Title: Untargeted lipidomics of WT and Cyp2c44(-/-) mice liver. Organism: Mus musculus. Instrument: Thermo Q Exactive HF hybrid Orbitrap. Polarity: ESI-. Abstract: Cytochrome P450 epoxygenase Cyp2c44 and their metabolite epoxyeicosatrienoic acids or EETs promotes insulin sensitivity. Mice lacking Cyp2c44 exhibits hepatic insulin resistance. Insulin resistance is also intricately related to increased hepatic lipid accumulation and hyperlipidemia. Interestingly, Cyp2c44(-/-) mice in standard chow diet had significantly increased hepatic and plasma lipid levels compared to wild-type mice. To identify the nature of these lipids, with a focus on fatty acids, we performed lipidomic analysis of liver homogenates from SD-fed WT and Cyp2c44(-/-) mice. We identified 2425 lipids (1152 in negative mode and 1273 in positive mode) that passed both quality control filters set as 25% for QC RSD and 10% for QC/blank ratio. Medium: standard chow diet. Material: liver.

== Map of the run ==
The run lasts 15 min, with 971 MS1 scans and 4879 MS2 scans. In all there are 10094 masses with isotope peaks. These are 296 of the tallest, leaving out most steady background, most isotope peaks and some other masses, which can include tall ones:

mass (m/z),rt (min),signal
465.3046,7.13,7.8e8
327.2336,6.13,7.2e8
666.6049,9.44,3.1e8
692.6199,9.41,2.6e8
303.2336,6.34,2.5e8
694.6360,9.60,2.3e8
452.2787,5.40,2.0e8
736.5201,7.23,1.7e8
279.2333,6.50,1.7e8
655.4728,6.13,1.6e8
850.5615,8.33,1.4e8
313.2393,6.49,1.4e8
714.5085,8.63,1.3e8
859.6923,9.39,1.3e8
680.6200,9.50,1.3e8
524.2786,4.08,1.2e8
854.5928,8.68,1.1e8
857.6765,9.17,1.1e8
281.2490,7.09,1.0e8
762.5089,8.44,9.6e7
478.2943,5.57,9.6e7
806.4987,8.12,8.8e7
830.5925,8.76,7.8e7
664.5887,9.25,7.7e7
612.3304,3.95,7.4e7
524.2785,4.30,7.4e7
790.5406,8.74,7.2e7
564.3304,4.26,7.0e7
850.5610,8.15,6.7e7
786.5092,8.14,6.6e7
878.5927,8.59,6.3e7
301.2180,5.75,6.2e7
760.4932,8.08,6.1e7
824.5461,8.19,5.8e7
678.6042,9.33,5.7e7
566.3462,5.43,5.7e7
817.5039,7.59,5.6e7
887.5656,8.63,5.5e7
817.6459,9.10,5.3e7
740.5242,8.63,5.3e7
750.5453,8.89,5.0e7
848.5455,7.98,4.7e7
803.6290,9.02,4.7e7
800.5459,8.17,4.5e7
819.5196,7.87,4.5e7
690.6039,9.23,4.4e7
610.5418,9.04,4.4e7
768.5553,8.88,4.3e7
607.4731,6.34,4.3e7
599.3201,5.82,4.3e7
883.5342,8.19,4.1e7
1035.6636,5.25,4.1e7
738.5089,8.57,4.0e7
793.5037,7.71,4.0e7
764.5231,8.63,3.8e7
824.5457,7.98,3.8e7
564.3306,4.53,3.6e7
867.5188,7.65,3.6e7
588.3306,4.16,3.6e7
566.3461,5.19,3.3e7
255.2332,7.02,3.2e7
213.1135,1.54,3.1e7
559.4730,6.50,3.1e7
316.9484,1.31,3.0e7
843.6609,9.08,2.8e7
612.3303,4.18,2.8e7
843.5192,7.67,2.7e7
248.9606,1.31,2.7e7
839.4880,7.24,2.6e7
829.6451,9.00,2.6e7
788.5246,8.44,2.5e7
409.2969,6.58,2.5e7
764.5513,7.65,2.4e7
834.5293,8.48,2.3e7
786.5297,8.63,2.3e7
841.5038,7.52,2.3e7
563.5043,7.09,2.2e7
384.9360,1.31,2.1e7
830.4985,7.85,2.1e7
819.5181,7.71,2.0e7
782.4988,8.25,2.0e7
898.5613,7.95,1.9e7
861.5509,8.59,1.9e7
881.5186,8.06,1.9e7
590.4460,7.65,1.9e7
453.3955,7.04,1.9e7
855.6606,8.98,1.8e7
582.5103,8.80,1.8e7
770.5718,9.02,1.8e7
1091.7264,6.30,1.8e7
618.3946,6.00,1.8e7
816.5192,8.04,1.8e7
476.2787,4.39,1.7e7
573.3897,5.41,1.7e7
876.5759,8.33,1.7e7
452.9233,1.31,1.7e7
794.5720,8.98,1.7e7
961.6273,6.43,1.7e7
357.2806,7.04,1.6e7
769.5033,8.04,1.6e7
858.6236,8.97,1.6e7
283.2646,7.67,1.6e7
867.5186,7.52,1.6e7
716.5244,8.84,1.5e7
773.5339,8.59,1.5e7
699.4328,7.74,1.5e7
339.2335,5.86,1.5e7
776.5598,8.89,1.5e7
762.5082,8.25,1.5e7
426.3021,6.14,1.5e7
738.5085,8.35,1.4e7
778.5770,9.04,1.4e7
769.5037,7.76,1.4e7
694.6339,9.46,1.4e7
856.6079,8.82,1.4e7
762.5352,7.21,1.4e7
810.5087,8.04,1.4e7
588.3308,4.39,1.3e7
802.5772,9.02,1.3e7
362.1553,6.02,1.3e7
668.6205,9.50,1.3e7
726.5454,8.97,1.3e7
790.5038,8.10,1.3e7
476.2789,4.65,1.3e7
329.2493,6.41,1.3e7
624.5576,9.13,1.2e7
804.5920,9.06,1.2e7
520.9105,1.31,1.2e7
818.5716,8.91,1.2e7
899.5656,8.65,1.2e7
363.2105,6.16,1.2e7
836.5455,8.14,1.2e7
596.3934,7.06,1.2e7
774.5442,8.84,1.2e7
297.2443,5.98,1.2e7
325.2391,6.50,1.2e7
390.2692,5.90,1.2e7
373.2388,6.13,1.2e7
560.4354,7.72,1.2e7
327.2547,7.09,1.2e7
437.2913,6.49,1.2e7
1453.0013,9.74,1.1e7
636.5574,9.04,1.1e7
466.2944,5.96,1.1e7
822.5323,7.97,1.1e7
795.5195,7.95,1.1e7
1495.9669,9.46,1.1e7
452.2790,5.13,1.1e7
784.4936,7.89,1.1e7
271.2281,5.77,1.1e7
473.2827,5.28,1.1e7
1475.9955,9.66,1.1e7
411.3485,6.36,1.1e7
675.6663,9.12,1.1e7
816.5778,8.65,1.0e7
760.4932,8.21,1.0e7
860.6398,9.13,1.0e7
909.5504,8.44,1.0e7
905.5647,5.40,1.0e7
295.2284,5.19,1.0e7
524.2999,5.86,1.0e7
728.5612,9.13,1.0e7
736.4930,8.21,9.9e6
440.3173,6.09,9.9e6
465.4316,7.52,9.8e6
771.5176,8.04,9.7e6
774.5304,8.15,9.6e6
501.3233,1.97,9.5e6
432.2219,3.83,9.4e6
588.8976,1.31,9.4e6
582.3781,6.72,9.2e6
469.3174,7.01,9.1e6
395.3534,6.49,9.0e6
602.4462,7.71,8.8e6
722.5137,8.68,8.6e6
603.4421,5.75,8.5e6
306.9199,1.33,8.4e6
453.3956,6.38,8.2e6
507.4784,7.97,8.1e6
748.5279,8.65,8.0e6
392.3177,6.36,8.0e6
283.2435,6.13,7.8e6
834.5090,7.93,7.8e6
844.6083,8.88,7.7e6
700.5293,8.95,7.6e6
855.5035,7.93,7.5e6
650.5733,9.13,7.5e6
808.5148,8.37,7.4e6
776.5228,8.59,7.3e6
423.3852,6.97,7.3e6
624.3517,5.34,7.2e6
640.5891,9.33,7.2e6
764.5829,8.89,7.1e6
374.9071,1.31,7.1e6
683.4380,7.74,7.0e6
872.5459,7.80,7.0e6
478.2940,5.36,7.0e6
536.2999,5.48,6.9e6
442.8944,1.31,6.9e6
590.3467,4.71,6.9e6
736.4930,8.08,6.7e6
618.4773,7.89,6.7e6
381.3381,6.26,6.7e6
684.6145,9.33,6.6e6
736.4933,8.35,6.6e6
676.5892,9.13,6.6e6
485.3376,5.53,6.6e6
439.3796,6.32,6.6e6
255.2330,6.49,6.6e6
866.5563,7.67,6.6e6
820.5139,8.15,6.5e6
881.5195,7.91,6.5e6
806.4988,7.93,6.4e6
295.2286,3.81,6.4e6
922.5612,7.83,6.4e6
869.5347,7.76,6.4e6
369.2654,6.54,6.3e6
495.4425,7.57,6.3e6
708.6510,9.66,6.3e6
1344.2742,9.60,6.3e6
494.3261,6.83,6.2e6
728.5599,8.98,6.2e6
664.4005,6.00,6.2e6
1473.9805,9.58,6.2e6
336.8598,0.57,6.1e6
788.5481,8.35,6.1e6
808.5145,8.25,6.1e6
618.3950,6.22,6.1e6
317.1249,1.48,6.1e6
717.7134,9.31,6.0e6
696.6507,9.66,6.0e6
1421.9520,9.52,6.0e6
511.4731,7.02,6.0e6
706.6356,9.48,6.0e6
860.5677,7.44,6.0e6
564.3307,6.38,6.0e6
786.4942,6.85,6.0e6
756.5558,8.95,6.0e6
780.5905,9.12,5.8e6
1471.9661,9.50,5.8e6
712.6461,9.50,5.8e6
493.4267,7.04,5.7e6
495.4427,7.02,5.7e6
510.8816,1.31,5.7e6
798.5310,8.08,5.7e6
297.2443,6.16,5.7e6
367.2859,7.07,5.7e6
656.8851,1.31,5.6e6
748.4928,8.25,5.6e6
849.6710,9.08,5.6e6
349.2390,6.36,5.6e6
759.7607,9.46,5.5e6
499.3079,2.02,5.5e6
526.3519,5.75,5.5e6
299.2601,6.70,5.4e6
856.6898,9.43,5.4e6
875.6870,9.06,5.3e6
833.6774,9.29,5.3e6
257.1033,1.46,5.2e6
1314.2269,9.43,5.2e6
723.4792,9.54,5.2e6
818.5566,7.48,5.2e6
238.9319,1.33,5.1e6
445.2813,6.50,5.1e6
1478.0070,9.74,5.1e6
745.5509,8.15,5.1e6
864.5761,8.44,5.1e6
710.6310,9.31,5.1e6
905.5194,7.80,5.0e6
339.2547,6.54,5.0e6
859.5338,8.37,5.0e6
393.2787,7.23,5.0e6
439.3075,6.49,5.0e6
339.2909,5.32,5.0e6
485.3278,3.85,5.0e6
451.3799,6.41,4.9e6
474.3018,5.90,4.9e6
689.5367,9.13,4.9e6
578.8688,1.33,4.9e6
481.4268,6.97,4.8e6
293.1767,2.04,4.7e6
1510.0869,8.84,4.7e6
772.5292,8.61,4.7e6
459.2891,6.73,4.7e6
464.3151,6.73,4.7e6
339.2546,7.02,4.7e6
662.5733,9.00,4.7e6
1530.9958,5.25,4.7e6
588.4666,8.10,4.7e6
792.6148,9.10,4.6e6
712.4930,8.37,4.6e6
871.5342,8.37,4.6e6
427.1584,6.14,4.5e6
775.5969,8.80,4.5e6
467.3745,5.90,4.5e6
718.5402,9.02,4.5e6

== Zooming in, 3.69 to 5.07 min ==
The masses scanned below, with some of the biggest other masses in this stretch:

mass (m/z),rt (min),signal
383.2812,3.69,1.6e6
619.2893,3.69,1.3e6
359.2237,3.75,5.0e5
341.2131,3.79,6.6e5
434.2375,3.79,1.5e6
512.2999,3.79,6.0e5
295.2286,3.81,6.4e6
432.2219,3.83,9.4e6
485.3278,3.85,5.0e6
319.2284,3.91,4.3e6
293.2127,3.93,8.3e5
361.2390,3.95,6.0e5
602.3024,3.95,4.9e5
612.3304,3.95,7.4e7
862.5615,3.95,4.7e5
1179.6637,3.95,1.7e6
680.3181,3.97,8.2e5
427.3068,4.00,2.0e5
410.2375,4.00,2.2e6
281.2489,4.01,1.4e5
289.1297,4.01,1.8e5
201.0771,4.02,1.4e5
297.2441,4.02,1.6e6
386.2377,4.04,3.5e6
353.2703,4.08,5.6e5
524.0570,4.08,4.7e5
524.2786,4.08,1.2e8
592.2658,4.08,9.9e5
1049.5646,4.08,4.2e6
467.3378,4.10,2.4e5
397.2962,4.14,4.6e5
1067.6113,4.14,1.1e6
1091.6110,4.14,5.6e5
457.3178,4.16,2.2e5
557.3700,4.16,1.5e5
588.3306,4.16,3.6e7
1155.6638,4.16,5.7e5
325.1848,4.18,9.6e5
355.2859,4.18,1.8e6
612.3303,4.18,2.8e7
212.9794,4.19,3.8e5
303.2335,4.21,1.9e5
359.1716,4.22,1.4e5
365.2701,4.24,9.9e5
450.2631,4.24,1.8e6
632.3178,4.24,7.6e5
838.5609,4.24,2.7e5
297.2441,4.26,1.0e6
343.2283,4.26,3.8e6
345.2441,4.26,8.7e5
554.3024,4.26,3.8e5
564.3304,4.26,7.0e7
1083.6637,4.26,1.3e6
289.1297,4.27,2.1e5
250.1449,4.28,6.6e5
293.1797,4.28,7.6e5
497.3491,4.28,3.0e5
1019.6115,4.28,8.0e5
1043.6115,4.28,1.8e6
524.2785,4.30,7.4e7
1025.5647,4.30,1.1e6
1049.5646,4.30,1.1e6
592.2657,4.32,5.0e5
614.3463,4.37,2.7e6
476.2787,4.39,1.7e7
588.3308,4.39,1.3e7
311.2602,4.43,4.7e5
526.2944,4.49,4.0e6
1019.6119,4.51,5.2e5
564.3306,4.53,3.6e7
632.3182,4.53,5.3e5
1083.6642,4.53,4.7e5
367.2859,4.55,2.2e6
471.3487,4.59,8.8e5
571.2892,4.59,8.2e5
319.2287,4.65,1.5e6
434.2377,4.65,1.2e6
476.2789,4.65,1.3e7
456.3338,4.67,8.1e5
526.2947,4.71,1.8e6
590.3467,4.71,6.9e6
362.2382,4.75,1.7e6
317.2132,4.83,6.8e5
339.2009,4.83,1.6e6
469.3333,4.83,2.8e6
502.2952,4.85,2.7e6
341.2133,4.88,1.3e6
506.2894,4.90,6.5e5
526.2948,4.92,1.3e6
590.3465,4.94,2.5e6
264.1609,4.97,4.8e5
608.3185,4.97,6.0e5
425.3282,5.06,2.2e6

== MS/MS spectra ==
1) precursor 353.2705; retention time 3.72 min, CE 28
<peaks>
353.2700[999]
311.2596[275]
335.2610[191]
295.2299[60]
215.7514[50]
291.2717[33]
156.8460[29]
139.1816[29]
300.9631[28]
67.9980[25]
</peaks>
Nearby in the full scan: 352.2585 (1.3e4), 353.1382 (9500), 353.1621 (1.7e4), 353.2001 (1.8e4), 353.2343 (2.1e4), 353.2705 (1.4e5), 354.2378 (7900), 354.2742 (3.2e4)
Precursor loses H2O to 335.2610, C2H2O to 311.2596. Tentative formulas, best first: C21H37O4-, score 0.91. Under C21H37O4-: assigned product ions: 335.2610 C21H35O3-, 311.2596 C19H35O3-.

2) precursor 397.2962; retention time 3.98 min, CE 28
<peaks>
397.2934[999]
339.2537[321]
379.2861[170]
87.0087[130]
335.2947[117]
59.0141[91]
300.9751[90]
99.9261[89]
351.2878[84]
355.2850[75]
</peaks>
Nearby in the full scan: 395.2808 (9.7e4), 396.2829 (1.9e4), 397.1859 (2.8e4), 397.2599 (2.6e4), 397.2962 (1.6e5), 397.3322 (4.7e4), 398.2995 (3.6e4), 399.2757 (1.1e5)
Precursor loses H2O to 379.2861, C2H2O to 355.2850. Tentative formulas, best first: C23H41O5-, score 0.95. Under C23H41O5-: peaks explained: 379.2861 C23H39O4-, 355.2850 C21H39O4-, 339.2537 C20H35O4-, 87.0087 C3H3O3-, 59.0141 C2H3O2-.

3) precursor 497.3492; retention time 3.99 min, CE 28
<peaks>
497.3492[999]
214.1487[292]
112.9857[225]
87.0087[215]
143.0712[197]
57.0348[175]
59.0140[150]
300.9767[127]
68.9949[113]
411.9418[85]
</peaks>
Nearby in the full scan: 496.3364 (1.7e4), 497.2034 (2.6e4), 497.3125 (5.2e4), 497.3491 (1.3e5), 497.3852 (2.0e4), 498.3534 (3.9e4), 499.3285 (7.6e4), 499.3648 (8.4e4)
Ion formula probably C28H49O7-. A better scan would help confirm this.

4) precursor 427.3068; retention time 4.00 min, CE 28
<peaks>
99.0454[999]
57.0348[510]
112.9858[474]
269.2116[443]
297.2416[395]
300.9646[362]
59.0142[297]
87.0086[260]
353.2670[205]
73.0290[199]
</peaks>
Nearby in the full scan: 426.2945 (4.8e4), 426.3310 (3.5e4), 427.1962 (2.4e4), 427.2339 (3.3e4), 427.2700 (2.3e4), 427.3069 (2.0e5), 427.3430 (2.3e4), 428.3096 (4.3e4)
By mass alone: 99.0454 C5H7O2-, 87.0086 C3H3O3-, 73.0290 C3H5O2-, 59.0142 C2H3O2-, 57.0348 C3H5O-.

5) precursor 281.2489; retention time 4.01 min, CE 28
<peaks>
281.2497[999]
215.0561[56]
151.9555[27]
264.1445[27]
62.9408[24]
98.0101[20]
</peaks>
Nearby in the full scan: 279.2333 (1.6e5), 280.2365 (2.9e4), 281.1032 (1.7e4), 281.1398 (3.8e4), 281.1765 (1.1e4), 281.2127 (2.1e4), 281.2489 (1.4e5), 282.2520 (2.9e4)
Composition C18H33O2-; not identified further.

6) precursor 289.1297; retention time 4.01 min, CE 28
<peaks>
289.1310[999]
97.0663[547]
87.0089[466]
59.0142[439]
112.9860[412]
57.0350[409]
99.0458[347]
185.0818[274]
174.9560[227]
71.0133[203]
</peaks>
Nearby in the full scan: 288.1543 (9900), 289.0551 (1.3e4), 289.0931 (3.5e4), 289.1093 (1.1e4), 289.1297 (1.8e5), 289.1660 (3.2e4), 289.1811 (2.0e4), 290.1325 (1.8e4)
Ion formula probably C13H21O7-. A better scan would help confirm this.
Assigned peaks:
- 57.0350 C3H5O-
- 59.0142 C2H3O2-
- 71.0133 C3H3O2-
- 87.0089 C3H3O3-
- 97.0663 C6H9O-
- 99.0458 C5H7O2-
- 185.0818 C9H13O4-
- 289.1310 C13H21O7- precursor

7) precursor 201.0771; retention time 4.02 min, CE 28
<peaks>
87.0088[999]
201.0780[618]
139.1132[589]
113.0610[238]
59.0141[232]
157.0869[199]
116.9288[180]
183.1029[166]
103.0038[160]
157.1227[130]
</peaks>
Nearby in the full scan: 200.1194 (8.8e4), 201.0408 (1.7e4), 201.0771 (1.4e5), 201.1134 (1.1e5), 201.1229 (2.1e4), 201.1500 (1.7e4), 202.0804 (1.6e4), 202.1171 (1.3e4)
Ion formula probably C9H13O5-. A better scan would help confirm this. The spectrum may be mixed.
Assigned peaks:
- 59.0141 C2H3O2-
- 87.0088 C3H3O3-
- 103.0038 C3H3O4-
- 113.0610 C6H9O2-
- 157.0869 C8H13O3-
- 201.0780 C9H13O5- precursor

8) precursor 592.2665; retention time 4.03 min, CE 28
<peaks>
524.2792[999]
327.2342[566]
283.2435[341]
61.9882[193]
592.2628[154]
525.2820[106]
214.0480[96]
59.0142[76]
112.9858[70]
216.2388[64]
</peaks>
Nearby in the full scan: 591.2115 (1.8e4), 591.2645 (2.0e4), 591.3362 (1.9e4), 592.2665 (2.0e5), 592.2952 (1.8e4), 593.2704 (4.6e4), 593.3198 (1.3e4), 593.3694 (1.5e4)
Ion formula probably C28H44NNaO9P-. This ion alone may not settle the call.
Assigned peaks:
- 59.0142 C2H3O2-
- 112.9858 C2H2NaO4-
- 283.2435 C21H31-
- 327.2342 C22H31O2-
- 524.2792 C27H43NO7P-
- 592.2628 C28H44NNaO9P- precursor

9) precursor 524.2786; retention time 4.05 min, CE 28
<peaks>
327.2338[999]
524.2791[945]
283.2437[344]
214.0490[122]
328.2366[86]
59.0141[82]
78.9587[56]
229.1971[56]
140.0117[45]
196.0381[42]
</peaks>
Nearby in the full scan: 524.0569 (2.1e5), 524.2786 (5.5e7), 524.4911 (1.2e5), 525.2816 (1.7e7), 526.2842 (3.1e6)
LPE 22:6, C27H44NO7P, [M-H]-; lysophosphatidylethanolamine by its class-specific fragments. The chain is known only by its carbons and double bonds.
Assigned peaks:
- 59.0141 C2H3O2-
- 78.9587 O3P-
- 140.0117 C2H7NO4P-
- 196.0381 C5H11NO5P-
- 214.0490 C5H13NO6P-
- 229.1971 C17H25-
- 283.2437 C21H31-
- 327.2338 C22H31O2-
- 524.2791 C27H43NO7P- precursor

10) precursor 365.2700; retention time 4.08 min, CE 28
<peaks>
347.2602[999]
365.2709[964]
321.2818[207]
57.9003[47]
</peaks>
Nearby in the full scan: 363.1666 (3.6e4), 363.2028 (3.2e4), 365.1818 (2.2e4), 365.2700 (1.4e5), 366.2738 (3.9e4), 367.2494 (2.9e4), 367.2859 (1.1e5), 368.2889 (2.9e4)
Likely formula C22H38O4 ([M-H]-, ion C22H37O4-).
Structure candidates for C22H38O4 [M-H]-, most likely first:
- 37% 8,13-dimethylicosa-8,12-dienedioic acid, CC(=CCCC=C(C)CCCCCCC(=O)O)CCCCCCC(=O)O
- 10% 11-ethenyl-8,11-dimethyloctadec-8-enedioic acid, C=CC(C)(CC=C(C)CCCCCCC(=O)O)CCCCCCC(=O)O
- 7% 2-methyl-19-methylideneicos-9-enedioic acid, C=C(CCCCCCCCC=CCCCCCCC(C)C(=O)O)C(=O)O
- 6% 9,12-dimethylicosa-8,12-dienedioic acid, CC(=CCCCCCCC(=O)O)CCC(C)=CCCCCCCC(=O)O
- 40% not listed
Assigned peaks:
- 347.2602 C22H35O3-
- 365.2709 C22H37O4- precursor

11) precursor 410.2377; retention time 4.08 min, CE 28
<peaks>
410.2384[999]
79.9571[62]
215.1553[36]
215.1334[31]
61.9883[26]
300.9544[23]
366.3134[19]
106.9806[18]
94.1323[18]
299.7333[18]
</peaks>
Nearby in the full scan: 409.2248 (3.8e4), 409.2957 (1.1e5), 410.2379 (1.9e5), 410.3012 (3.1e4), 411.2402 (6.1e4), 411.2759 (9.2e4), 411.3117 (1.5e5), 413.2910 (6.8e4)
Ion formula probably C22H36NO4S-. A better scan would help confirm this.

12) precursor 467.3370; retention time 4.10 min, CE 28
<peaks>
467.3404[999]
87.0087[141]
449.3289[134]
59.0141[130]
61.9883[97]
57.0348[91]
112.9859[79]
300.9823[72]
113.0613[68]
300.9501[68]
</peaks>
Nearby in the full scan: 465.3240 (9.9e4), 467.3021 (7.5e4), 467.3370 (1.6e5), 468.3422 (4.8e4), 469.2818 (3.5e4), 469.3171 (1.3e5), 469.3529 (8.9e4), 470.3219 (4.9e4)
Composition C27H47O6-; not identified further. A better scan would help confirm this.
Assigned peaks:
- 57.0348 C3H5O-
- 59.0141 C2H3O2-
- 87.0087 C3H3O3-
- 113.0613 C6H9O2-
- 449.3289 C27H45O5-
- 467.3404 C27H47O6- precursor

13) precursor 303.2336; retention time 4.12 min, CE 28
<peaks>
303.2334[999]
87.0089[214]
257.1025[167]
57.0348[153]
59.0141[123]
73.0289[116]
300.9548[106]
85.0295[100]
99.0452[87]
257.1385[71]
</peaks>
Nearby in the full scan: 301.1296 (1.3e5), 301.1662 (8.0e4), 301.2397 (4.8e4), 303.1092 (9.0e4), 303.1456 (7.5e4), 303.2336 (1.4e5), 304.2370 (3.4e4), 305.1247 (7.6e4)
Composition C20H31O2-; not identified further. A better scan would help confirm this. The spectrum may be mixed.

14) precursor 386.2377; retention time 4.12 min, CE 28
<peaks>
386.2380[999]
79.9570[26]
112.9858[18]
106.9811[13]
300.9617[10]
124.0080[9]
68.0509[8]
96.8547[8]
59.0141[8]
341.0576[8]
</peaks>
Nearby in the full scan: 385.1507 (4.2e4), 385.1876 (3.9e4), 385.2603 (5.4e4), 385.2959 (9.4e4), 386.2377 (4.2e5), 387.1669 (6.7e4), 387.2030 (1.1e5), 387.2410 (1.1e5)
A weak lead: FA 18:2 amide of taurine, C20H37NO4S, [M-H]-. A better scan would help confirm this.
Assigned peaks:
- 59.0141 C2H3O2-
- 68.0509 C4H6N-
- 106.9811 C2H3O3S-
- 124.0080 C2H6NO3S-
- 386.2380 C20H36NO4S- precursor

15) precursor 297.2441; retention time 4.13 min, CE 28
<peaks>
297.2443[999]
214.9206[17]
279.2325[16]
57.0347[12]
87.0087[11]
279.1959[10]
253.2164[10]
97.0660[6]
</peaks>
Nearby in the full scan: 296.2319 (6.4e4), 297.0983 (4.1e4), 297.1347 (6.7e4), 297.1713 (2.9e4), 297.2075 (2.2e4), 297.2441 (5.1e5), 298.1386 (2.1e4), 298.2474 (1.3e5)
Composition C18H33O3-; not identified further.
Assigned peaks:
- 57.0347 C3H5O-
- 87.0087 C3H3O3-
- 97.0660 C6H9O-
- 279.2325 C18H31O2-
- 297.2443 C18H33O3- precursor

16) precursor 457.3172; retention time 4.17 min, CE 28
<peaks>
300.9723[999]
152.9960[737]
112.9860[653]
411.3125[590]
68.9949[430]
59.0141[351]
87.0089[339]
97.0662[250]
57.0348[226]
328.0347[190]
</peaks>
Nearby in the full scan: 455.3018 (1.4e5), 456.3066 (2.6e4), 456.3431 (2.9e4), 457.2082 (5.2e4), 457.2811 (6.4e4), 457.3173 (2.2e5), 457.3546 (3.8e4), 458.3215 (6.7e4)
Precursor loses CH2O2 to 411.3125. By mass alone: 97.0662 C6H9O-, 87.0089 C3H3O3-, 59.0141 C2H3O2-, 57.0348 C3H5O-.

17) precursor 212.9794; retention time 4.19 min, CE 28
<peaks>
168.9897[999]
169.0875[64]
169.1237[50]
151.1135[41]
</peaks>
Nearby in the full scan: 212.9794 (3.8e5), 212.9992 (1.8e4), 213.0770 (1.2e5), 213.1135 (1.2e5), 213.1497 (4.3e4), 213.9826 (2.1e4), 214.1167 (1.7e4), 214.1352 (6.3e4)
Likely PFBA, O=C(O)C(F)(F)C(F)(F)C(F)(F)F or a close isomer (C4HF7O2, [M-H]-). Likely class: Alkyl halides.
Structure candidates for C4HF7O2 [M-H]-, most likely first:
- 49% PFBA, O=C(O)C(F)(F)C(F)(F)C(F)(F)F
- 51% not listed
Assigned peaks:
- 168.9897 C3F7-

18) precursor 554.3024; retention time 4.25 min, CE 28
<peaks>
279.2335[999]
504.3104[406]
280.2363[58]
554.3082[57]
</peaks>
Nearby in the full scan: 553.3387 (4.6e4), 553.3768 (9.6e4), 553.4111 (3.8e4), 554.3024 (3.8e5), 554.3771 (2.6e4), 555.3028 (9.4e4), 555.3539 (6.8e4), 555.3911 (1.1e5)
Probably LPC 18:2, C26H50NO7P, as [M+Cl]-.
Assigned peaks:
- 279.2335 C18H31O2-
- 554.3082 C26H50ClNO7P- precursor

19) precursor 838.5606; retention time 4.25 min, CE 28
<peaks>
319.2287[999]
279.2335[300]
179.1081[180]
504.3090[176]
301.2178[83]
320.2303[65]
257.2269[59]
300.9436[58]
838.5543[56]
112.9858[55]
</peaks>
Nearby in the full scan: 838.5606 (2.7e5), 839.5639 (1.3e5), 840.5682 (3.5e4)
A weak lead: PC 38:5;O2, C46H82NO10P, [M-H]-.
Assigned peaks:
- 179.1081 C11H15O2-
- 257.2269 C19H29-
- 279.2335 C18H31O2-
- 301.2178 C20H29O2-
- 319.2287 C20H31O3-
- 504.3090 C25H47NO7P-
- 838.5543 C46H81NO10P- precursor

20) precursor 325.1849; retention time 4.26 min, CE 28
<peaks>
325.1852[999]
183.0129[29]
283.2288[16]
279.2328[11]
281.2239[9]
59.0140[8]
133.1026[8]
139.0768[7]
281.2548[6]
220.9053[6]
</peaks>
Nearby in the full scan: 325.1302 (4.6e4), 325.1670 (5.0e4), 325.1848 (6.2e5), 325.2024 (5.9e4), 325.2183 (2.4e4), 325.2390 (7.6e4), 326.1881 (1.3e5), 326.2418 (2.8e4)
Ion formula probably C18H29O3S-. A better scan would help confirm this.

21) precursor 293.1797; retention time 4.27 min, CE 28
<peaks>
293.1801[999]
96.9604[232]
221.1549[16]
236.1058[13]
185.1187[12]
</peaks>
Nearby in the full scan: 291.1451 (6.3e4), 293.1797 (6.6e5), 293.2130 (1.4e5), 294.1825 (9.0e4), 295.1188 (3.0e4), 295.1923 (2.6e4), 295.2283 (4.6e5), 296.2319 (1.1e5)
Likely formula C14H30O4S ([M-H]-, ion C14H29O4S-). Likely class: Organic sulfuric acids and derivatives.
Assigned peaks:
- 96.9604 HO4S-
- 185.1187 C10H17O3-
- 221.1549 C14H21O2-
- 293.1801 C14H29O4S- precursor

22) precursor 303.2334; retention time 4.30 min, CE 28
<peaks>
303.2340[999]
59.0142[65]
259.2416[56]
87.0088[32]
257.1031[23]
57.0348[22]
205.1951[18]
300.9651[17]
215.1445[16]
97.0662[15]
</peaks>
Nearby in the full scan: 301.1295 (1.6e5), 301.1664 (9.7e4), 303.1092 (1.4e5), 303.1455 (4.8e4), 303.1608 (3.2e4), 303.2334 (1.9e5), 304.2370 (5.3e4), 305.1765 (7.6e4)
Ion formula probably C20H31O2-. A better scan would help confirm this. The spectrum may be mixed.
Assigned peaks:
- 57.0348 C3H5O-
- 59.0142 C2H3O2-
- 97.0662 C6H9O-
- 215.1445 C15H19O-
- 303.2340 C20H31O2- precursor

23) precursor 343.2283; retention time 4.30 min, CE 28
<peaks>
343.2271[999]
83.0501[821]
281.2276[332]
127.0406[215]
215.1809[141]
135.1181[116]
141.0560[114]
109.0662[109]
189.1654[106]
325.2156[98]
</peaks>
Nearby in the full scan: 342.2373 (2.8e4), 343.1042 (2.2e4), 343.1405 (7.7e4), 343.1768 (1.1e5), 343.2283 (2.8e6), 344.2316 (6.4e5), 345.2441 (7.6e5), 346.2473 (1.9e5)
A weak lead: FA 22:6;O, C22H32O3, [M-H]-.
Assigned peaks:
- 83.0501 C5H7O-
- 109.0662 C7H9O-
- 127.0406 C6H7O3-
- 135.1181 C10H15-
- 141.0560 C7H9O3-
- 189.1654 C14H21-
- 215.1809 C16H23-
- 281.2276 C21H29-
- 343.2271 C22H31O3- precursor

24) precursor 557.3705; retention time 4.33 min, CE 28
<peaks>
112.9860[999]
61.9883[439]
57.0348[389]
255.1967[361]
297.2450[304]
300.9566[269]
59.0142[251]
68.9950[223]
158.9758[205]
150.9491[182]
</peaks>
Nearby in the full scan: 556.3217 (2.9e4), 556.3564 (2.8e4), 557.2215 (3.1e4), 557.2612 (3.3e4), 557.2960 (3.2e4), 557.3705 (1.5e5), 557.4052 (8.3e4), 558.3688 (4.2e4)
By mass alone: 59.0142 C2H3O2-, 57.0348 C3H5O-. The spectrum may be mixed.

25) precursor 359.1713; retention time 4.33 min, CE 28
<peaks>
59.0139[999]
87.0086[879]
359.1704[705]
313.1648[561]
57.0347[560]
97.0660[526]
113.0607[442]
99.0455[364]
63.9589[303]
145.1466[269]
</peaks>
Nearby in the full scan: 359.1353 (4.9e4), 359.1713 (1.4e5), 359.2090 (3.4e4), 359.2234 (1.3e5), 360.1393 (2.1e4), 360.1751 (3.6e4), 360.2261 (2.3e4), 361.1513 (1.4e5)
Composition C17H27O8-; not identified further.
Assigned peaks:
- 57.0347 C3H5O-
- 59.0139 C2H3O2-
- 87.0086 C3H3O3-
- 97.0660 C6H9O-
- 99.0455 C5H7O2-
- 113.0607 C6H9O2-
- 359.1704 C17H27O8- precursor

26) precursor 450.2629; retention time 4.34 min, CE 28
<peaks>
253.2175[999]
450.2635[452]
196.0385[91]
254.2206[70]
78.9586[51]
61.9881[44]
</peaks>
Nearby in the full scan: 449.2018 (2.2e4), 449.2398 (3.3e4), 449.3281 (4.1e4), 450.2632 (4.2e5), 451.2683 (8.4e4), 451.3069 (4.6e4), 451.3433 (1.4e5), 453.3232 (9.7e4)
Fragments are those of a lysophosphatidylethanolamine. Mass fits LPE 16:1, C21H42NO7P, as [M-H]-. The chain is known only by its carbons and double bonds.
Assigned peaks:
- 78.9586 O3P-
- 196.0385 C5H11NO5P-
- 253.2175 C16H29O2-
- 450.2635 C21H41NO7P- precursor

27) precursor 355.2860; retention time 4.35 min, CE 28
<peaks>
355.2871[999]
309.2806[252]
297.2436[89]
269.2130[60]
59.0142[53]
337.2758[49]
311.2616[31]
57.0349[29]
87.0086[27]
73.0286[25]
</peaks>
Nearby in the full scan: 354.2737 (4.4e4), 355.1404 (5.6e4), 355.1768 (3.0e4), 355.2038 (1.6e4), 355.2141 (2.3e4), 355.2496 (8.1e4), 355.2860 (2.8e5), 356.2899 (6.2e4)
Composition C21H39O4-; not identified further.
Assigned peaks:
- 57.0349 C3H5O-
- 59.0142 C2H3O2-
- 73.0286 C3H5O2-
- 87.0086 C3H3O3-
- 269.2130 C16H29O3-
- 297.2436 C18H33O3-
- 309.2806 C20H37O2-
- 337.2758 C21H37O3-
- 355.2871 C21H39O4- precursor

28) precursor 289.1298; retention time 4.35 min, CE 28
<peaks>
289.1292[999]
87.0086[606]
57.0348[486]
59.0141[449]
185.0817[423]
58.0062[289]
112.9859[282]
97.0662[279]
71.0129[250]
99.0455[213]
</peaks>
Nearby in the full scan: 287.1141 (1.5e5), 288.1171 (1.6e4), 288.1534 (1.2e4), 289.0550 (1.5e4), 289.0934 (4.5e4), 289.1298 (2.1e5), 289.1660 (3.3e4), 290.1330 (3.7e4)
Ion formula probably C13H21O7-.
Assigned peaks:
- 57.0348 C3H5O-
- 59.0141 C2H3O2-
- 87.0086 C3H3O3-
- 97.0662 C6H9O-
- 99.0455 C5H7O2-
- 185.0817 C9H13O4-
- 289.1292 C13H21O7- precursor

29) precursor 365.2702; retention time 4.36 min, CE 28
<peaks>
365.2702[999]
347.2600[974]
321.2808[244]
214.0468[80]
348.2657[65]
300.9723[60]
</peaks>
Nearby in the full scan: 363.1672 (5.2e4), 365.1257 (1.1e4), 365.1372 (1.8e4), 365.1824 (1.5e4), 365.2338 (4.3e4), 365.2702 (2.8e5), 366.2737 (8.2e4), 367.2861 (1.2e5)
Likely formula C22H38O4 ([M-H]-, ion C22H37O4-). Likely class: Fatty Acyls. A better scan would help confirm this.
Assigned peaks:
- 321.2808 C21H37O2-
- 347.2600 C22H35O3-
- 365.2702 C22H37O4- precursor

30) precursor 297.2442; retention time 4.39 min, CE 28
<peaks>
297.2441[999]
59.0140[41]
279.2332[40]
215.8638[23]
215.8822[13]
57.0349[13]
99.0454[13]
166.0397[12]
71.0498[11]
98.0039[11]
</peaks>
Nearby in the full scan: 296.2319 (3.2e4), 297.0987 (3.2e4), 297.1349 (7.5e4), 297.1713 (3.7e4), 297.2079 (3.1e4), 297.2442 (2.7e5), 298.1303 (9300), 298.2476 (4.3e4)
Composition C18H33O3-; not identified further.
Assigned peaks:
- 57.0349 C3H5O-
- 59.0140 C2H3O2-
- 71.0498 C4H7O-
- 99.0454 C5H7O2-
- 279.2332 C18H31O2-
- 297.2441 C18H33O3- precursor

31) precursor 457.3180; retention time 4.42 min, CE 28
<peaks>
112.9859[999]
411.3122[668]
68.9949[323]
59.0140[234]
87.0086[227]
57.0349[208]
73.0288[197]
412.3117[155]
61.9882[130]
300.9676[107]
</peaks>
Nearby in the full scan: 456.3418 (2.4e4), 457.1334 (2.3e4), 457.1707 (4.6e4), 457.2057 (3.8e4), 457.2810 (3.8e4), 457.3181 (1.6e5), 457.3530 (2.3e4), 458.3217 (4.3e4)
Ion formula probably C25H45O7-. Much of the strong signal is not assigned to this ion. The spectrum may be mixed.

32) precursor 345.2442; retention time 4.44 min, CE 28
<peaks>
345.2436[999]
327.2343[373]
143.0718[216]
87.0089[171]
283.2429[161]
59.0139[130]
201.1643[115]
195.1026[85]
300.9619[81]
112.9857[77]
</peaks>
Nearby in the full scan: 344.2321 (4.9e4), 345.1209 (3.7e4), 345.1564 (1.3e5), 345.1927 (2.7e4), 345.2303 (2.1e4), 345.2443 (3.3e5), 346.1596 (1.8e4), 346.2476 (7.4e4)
A weak lead: FA 22:5;O, C22H34O3, [M-H]-.
Assigned peaks:
- 59.0139 C2H3O2-
- 87.0089 C3H3O3-
- 143.0718 C7H11O3-
- 195.1026 C11H15O3-
- 201.1643 C15H21-
- 283.2429 C21H31-
- 327.2343 C22H31O2-
- 345.2436 C22H33O3- precursor

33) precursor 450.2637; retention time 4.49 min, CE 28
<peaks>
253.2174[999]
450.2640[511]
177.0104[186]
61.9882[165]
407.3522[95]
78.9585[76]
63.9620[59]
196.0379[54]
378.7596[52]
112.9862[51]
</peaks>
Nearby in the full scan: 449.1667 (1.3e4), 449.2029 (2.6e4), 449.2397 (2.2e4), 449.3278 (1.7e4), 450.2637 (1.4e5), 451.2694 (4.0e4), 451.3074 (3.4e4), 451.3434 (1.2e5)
Lipid: LPE 16:1 (C21H42NO7P, [M-H]-).
Assigned peaks:
- 78.9585 O3P-
- 196.0379 C5H11NO5P-
- 253.2174 C16H29O2-
- 450.2640 C21H41NO7P- precursor

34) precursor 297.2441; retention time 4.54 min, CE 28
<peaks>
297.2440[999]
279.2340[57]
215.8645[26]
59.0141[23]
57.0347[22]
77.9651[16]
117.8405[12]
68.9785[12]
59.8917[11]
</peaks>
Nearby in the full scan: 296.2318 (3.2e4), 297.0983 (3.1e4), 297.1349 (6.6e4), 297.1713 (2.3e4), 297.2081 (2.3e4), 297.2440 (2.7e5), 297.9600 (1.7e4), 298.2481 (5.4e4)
Composition C18H33O3-; not identified further.
Assigned peaks:
- 57.0347 C3H5O-
- 59.0141 C2H3O2-
- 279.2340 C18H31O2-
- 297.2440 C18H33O3- precursor

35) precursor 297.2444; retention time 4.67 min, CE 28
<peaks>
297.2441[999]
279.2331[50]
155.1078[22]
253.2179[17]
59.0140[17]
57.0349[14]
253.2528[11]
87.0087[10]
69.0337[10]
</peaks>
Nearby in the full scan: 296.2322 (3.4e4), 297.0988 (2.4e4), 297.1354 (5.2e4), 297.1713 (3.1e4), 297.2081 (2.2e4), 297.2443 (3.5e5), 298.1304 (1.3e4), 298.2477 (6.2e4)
Composition C18H33O3-; not identified further. Likely class: Fatty Acyls.
Assigned peaks:
- 57.0349 C3H5O-
- 59.0140 C2H3O2-
- 69.0337 C4H5O-
- 87.0087 C3H3O3-
- 155.1078 C9H15O2-
- 253.2179 C16H29O2-
- 279.2331 C18H31O2-
- 297.2441 C18H33O3- precursor

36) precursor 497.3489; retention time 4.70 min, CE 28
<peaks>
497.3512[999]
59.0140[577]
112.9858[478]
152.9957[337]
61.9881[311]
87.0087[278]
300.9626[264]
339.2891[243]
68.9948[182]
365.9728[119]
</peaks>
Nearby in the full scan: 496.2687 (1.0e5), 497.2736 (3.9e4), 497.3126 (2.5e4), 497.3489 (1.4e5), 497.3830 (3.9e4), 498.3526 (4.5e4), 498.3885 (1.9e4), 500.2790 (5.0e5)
Ion formula probably C28H49O7-. A better scan would help confirm this. The spectrum may be mixed.

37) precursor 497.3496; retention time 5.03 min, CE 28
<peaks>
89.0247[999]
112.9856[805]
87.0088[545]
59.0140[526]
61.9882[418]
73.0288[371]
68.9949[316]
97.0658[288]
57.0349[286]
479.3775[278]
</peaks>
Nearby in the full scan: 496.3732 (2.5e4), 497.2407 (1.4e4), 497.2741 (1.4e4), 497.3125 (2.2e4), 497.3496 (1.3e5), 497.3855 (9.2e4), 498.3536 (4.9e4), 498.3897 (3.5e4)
Composition C28H49O7-; not identified further. This ion alone may not settle the call.
Assigned peaks:
- 57.0349 C3H5O-
- 59.0140 C2H3O2-
- 73.0288 C3H5O2-
- 87.0088 C3H3O3-
- 89.0247 C3H5O3-
- 97.0658 C6H9O-

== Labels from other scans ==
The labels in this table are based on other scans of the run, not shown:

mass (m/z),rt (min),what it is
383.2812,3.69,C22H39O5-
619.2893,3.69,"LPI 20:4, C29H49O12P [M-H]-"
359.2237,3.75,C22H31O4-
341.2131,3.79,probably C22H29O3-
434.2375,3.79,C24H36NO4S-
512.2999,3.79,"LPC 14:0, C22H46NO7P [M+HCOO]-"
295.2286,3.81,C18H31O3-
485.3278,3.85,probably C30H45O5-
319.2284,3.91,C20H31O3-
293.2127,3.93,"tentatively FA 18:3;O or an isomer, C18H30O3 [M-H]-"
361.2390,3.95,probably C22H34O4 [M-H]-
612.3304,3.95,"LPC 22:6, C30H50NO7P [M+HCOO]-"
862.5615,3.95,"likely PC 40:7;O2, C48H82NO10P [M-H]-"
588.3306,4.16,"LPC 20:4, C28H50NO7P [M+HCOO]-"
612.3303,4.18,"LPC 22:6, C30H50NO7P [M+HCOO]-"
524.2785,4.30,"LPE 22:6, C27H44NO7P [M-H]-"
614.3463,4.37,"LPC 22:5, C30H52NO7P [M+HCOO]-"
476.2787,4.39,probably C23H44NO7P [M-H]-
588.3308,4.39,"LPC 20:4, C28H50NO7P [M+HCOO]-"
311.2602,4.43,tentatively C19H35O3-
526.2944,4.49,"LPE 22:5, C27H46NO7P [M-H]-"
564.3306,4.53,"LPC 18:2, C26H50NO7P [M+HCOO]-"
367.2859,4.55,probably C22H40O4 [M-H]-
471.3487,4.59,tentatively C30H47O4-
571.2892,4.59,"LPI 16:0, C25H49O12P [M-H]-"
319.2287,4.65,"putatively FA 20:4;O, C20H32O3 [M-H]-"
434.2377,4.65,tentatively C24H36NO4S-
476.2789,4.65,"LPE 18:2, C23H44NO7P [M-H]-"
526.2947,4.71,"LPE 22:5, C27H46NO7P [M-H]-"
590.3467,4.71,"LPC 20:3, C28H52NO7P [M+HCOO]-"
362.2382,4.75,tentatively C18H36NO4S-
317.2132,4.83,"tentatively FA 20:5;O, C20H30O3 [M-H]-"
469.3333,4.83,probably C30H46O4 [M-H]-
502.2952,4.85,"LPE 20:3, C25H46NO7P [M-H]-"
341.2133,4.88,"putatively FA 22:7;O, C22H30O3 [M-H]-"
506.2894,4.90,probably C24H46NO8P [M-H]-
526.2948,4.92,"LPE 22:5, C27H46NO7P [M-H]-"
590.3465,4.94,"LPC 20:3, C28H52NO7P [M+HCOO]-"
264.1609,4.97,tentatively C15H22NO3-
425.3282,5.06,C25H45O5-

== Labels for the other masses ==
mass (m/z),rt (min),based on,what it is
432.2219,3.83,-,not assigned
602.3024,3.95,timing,probably [M+Cl]- of the molecule that gives 612.3304 (LPC 22:6)
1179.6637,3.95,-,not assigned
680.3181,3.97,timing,probably [M+HCOO+HCOONa]- of the molecule that gives 612.3304 (LPC 22:6)
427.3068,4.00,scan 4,not assigned
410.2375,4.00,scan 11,tentatively C22H36NO4S-
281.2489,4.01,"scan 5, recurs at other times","probably C18H33O2- (perhaps background, or a peak's tail)"
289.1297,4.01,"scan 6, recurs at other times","tentatively C13H21O7- (perhaps background, or a peak's tail)"
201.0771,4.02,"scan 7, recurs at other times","tentatively C9H13O5- (the spectrum may be mixed) (perhaps background, or a peak's tail)"
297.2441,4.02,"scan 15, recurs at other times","C18H33O3- (perhaps background, or a peak's tail)"
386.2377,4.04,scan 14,"tentatively FA 18:2 amide of taurine, C20H37NO4S [M-H]-"
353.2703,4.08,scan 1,not assigned
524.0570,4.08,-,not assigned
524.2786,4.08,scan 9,"LPE 22:6, C27H44NO7P [M-H]-"
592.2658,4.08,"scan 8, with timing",probably [M-H+HCOONa]- of the molecule that gives 524.2786 (LPE 22:6)
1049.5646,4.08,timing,probably [2M-H]- of the molecule that gives 524.2786 (LPE 22:6)
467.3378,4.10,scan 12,probably C27H47O6-
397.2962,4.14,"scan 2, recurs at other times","not assigned (perhaps background, or a peak's tail)"
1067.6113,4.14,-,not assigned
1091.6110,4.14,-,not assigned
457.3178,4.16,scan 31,tentatively C25H45O7- (the spectrum may be mixed)
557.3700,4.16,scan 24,not assigned
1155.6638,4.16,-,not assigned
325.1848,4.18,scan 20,tentatively C18H29O3S-
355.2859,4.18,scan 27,C21H39O4-
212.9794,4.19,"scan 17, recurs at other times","likely PFBA or an isomer, C4HF7O2 [M-H]-, usually a lab contaminant (perhaps background, or a peak's tail)"
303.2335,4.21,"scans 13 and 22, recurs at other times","probably C20H31O2- (the spectrum may be mixed) (perhaps background, or a peak's tail)"
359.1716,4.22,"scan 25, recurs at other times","C17H27O8- (perhaps background, or a peak's tail)"
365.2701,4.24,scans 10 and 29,probably C22H38O4 [M-H]-
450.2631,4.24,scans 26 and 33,"LPE 16:1, C21H42NO7P [M-H]-"
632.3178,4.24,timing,probably [M+CF3COO]- of the molecule that gives 554.3024 (likely LPC 18:2)
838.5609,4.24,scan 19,"tentatively PC 38:5;O2, C46H82NO10P [M-H]-"
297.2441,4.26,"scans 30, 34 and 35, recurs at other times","C18H33O3- (perhaps background, or a peak's tail)"
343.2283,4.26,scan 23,"tentatively FA 22:6;O, C22H32O3 [M-H]-"
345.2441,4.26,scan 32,"tentatively FA 22:5;O, C22H34O3 [M-H]-"
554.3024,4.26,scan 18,"likely LPC 18:2, C26H50NO7P [M+Cl]-"
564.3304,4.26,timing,probably [M+HCOO]- of the molecule that gives 554.3024 (likely LPC 18:2)
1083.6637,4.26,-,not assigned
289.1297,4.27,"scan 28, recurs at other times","tentatively C13H21O7- (perhaps background, or a peak's tail)"
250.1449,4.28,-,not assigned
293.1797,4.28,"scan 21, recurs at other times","probably C14H30O4S [M-H]- (perhaps background, or a peak's tail)"
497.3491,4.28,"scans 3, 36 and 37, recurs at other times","tentatively C28H49O7- (perhaps background, or a peak's tail)"
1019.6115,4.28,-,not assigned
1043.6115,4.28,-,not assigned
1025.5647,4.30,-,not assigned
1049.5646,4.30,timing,probably [2M-H]- of the molecule that gives 524.2785 (LPE 22:6)
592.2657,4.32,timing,probably [M-H+HCOONa]- of the molecule that gives 524.2785 (LPE 22:6)
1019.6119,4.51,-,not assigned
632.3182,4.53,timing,probably [M+HCOO+HCOONa]- of the molecule that gives 564.3306 (LPC 18:2)
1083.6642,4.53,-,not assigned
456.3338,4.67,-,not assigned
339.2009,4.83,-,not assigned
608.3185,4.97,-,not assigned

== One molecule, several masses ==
- At 3.95 min, 3 masses probably come from one molecule, LPC 22:6 (C30H50NO7P): 612.3304 [M+HCOO]-, 602.3024 [M+Cl]- and 680.3181 [M+HCOO+HCOONa]-.
- At 4.08 min, 3 masses probably come from one molecule, LPE 22:6 (C27H44NO7P): 524.2786 [M-H]-, 592.2658 [M-H+HCOONa]- and 1049.5646 [2M-H]-.
- At 4.26 min, 3 masses probably come from one molecule, likely LPC 18:2 (C26H50NO7P): 554.3024 [M+Cl]-, 564.3304 [M+HCOO]- and 632.3178 [M+CF3COO]-.
- At 4.30 min, 3 masses probably come from one molecule, LPE 22:6 (C27H44NO7P): 524.2785 [M-H]-, 592.2657 [M-H+HCOONa]- and 1049.5646 [2M-H]-.
- At 4.53 min, 2 masses probably come from one molecule, LPC 18:2 (C26H50NO7P): 564.3306 [M+HCOO]- and 632.3182 [M+HCOO+HCOONa]-.